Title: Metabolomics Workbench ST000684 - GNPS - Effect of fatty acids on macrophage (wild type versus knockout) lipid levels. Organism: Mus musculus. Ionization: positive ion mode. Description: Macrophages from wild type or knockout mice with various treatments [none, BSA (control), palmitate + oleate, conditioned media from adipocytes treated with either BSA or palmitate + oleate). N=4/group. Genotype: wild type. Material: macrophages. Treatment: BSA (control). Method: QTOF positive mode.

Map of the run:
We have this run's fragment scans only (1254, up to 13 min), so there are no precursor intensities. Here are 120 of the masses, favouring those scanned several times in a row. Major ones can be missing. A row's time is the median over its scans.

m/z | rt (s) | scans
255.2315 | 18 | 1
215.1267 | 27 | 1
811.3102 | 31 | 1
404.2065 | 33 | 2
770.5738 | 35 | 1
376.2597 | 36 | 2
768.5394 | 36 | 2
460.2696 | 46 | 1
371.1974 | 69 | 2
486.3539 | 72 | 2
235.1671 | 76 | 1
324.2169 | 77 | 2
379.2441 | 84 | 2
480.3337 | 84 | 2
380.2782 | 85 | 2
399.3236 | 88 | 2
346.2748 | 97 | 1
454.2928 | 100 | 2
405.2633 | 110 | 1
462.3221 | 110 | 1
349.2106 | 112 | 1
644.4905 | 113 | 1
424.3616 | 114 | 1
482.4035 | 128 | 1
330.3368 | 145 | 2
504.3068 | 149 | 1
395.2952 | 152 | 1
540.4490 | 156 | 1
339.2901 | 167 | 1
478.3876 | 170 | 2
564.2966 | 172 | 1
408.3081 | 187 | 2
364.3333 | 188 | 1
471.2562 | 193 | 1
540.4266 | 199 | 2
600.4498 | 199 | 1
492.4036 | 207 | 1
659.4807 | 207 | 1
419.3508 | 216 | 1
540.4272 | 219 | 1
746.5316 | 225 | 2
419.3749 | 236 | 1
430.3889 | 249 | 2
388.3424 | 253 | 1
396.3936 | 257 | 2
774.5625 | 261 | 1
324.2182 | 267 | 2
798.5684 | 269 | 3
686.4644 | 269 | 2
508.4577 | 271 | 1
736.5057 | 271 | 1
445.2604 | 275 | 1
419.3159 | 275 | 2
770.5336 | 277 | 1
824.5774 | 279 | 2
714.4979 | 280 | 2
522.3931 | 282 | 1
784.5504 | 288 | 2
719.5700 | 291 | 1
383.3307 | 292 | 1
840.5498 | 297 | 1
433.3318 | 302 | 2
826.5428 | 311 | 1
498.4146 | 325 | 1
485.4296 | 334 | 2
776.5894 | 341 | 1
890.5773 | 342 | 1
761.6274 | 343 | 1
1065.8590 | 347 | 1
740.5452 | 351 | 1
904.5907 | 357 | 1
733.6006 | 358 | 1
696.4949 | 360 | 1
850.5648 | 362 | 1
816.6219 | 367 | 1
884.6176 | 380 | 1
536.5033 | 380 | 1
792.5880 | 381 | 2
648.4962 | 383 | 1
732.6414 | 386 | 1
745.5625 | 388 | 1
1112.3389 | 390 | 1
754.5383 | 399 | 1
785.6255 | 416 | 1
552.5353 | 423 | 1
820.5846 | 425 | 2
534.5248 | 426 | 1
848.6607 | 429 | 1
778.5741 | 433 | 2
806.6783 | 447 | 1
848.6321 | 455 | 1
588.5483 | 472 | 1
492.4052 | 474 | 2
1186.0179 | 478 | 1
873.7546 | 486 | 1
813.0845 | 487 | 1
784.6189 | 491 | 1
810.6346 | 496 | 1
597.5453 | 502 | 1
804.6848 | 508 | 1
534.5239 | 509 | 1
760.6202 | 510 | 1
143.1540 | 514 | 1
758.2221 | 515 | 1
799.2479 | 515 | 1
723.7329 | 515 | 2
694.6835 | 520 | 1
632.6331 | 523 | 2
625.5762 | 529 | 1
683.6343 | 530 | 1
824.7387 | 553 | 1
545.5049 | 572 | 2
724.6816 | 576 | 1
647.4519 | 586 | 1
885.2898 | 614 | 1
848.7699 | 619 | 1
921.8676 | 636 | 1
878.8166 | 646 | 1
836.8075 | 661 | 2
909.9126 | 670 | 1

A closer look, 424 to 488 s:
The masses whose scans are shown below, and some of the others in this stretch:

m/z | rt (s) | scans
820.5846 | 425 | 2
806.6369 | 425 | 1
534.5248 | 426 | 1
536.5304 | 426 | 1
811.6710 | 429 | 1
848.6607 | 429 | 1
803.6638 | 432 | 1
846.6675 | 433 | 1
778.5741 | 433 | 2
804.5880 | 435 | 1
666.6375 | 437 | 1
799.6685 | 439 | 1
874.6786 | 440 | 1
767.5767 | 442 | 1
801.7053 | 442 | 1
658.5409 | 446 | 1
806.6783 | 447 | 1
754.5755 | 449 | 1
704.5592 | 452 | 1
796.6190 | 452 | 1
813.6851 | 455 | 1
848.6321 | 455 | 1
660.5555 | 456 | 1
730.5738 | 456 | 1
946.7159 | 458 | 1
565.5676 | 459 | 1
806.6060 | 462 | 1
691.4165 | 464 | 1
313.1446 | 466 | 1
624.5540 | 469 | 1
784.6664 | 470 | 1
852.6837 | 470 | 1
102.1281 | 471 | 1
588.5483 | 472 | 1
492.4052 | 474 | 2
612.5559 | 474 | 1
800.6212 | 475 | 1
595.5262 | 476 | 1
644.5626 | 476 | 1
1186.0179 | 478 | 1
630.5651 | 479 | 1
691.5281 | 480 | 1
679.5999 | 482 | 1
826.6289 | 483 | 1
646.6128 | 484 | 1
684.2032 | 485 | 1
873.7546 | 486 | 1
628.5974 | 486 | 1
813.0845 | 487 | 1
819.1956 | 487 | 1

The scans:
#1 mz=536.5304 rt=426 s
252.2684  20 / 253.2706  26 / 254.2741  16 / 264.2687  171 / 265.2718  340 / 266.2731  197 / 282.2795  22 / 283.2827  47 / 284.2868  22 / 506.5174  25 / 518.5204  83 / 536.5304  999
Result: Ion formula probably C35H68NO2+. The selected precursor is its M+2 isotope peak.

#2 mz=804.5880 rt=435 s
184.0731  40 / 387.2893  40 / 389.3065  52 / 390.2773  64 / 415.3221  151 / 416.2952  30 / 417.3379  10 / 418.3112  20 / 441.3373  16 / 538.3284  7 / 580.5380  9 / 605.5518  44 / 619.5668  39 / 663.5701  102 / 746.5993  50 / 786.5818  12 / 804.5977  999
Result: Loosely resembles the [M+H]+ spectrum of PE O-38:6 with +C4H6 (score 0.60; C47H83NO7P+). Precursor loses C2H8NO4P to 663.5701.

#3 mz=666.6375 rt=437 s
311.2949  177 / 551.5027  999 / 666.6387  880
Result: Likely inorganic or metal-containing ion.

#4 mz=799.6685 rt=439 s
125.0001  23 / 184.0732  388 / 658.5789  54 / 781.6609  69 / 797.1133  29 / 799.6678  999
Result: Fragments: 781.6609 C46H90N2O5P+, 184.0732 C5H15NO4P+, 125.0001 C2H6O4P+. Fragments are those of a sphingomyelin. Mass fits SM 41:2;O2, C46H91N2O6P, as [M+H]+. Sum composition; the individual chains are not resolved.

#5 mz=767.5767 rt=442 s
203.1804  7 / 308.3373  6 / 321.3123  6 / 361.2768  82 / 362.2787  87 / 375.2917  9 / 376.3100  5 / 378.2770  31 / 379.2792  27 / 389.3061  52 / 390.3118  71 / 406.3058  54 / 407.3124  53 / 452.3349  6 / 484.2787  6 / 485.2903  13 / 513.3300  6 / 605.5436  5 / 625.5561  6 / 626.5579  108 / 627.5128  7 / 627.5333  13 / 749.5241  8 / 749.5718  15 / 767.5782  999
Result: Composition C44H81NO7P+; not identified further. Class: Glycerophospholipids. The selected precursor is its M+1 isotope peak.

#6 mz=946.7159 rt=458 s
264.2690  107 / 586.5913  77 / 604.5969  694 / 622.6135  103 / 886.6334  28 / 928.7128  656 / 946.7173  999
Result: Assigned product ions: 928.7128 C52H98NO12+, 622.6135 C40H80NO3+, 264.2690 C18H34N+. Composition C52H100NO13+; not identified further. Class: Sphingolipids.

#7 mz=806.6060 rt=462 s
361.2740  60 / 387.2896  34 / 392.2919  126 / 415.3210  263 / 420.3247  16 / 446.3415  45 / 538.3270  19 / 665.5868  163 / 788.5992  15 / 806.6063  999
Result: Assigned ions: 415.3210 C27H43O3+, 361.2740 C23H37O3+. Ion C47H85NO7P+, likely [M+H]+ of C47H84NO7P; structure open. Class: Glycerophospholipids.

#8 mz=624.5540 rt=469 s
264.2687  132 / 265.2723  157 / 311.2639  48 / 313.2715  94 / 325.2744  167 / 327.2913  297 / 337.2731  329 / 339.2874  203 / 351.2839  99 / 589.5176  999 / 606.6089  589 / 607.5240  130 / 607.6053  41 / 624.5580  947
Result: Fragment formulas: 589.5176 C38H69O4+, 339.2874 C21H39O3+, 337.2731 C21H37O3+. Composition C38H74NO5+; not identified further. Class: Glycerolipids.

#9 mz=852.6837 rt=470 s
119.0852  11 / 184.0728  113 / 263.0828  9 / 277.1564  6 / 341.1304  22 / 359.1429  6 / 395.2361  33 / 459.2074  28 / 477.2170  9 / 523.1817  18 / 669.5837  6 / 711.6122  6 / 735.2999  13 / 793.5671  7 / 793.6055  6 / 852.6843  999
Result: Likely the lipid PC O-42:4 (C50H94NO7P, [M+H]+). A better scan would help confirm this.

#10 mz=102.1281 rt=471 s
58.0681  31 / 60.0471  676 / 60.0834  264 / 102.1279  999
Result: Ion formula probably C6H16N+.

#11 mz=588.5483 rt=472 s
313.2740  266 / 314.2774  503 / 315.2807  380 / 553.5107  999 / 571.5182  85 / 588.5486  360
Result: Ion formula probably C35H72NO5+. The selected precursor is its M+2 isotope peak.

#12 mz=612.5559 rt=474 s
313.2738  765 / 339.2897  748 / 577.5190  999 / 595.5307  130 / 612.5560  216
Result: Assigned product ions: 577.5190 C37H69O4+, 313.2738 C19H37O3+. [M+NH4]+ of DG 16:0_18:1, C37H70O5 (rule-based lipid annotation).

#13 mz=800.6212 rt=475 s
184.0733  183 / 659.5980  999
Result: Fragments: 659.5980 C43H79O4+, 184.0733 C5H15NO4P+. Composition C45H87NO8P+; not identified further. Class: Glycerophospholipids.

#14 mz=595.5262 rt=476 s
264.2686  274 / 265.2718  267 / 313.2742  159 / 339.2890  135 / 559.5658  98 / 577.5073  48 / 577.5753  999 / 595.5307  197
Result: Appears at about the same time as scan 12, and the two masses fit one molecule, C37H70O5, as [M+NH4]+ there and [M+H]+ here. The ion is then C37H71O5+.

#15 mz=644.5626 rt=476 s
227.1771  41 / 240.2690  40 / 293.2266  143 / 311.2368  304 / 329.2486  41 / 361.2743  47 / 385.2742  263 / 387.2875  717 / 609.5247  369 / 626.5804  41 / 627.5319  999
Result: Fragments: 627.5319 C41H71O4+, 387.2875 C25H39O3+. Ion formula probably C41H74NO4+.

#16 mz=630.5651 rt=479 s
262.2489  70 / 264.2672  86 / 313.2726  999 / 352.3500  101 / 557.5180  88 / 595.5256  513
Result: Formula candidates: C37H76NO6+ 0.68. Top candidate: [M+NH4]+ of C37H72O6. If C37H76NO6+: peaks explained: 595.5256 C37H71O5+, 313.2726 C19H37O3+. Precursor loses H2O + NH3 to 595.5256.

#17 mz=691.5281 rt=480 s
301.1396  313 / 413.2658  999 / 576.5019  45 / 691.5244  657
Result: Ion formula probably C43H72NaO5+.

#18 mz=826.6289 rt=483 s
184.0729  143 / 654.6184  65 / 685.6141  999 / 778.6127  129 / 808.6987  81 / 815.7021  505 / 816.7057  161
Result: Assigned ions: 685.6141 C45H81O4+, 654.6184 C44H80NO2+, 184.0729 C5H15NO4P+. Ion formula probably C47H89NO8P+. Class: Glycerophospholipids.

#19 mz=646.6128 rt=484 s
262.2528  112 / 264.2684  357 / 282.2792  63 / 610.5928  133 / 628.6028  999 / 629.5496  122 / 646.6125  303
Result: Assigned ions: 628.6028 C42H78NO2+, 610.5928 C42H76NO+, 282.2792 C18H36NO+, 264.2684 C18H34N+, 262.2528 C18H32N+. [M+H]+ of Cer 42:3;O2, C42H79NO3 (rule-based lipid annotation).

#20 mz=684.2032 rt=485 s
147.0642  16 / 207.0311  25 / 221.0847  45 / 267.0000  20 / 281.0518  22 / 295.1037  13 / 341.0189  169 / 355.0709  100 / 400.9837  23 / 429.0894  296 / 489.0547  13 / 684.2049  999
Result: Likely siloxane background ion.

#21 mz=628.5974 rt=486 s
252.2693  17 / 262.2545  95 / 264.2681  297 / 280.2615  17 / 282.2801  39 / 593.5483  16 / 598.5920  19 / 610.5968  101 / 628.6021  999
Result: Appears at about the same time as scan 19, and the two masses fit one molecule, C42H79NO3, as [M+H]+ there and [M+H-H2O]+ here. The ion is then C42H78NO2+.

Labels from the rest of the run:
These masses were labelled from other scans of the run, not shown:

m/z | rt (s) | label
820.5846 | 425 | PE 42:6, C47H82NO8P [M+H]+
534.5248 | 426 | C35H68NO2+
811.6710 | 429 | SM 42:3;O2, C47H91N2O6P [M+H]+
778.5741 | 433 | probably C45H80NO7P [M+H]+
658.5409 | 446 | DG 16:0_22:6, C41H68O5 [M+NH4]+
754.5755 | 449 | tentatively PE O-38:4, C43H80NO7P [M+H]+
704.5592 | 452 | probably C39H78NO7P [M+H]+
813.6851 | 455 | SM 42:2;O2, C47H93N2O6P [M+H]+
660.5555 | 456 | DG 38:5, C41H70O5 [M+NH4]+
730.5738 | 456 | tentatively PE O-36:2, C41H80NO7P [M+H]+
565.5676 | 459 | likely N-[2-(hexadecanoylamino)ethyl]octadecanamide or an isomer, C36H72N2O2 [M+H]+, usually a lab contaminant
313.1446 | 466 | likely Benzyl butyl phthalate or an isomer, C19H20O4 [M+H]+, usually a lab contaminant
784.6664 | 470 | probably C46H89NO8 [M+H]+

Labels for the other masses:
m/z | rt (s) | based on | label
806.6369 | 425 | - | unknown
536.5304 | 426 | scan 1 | perhaps an isotope peak of C35H68NO2+
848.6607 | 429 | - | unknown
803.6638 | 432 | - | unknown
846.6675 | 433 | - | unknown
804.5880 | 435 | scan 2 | unknown
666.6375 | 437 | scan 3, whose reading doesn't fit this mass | unknown
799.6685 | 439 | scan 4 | SM 41:2;O2, C46H91N2O6P [M+H]+
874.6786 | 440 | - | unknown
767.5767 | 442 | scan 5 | perhaps an isotope peak of C44H81NO7P+
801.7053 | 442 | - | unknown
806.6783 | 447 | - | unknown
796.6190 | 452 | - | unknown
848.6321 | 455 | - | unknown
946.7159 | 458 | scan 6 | C52H100NO13+
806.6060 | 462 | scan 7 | probably C47H84NO7P [M+H]+
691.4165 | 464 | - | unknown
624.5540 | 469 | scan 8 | C38H74NO5+
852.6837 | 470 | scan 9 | likely PC O-42:4, C50H94NO7P [M+H]+
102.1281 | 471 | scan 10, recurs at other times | tentatively C6H16N+ (perhaps background, or a peak's tail)
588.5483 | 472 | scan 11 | perhaps an isotope peak of C35H72NO5+
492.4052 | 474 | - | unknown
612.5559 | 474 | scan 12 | DG 16:0_18:1, C37H70O5 [M+NH4]+
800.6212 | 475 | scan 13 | C45H87NO8P+
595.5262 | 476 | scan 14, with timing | probably [M+H]+ of the molecule that gives 612.5559 (DG 16:0_18:1)
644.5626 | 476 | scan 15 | tentatively C41H74NO4+
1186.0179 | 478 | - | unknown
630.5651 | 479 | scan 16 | unknown
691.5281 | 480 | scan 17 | tentatively C43H72NaO5+
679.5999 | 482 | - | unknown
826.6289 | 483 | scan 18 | tentatively C47H89NO8P+
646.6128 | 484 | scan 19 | Cer 42:3;O2, C42H79NO3 [M+H]+
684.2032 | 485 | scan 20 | probably a siloxane background ion
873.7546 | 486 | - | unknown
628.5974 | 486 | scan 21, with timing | probably [M+H-H2O]+ of the molecule that gives 646.6128 (Cer 42:3;O2)
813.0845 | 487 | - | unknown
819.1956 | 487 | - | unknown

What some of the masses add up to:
- At 474 s, 2 masses probably come from one molecule, DG 16:0_18:1 (C37H70O5): 612.5559 [M+NH4]+ and 595.5262 [M+H]+.
- At 484 s, 2 masses probably come from one molecule, Cer 42:3;O2 (C42H79NO3): 646.6128 [M+H]+ and 628.5974 [M+H-H2O]+.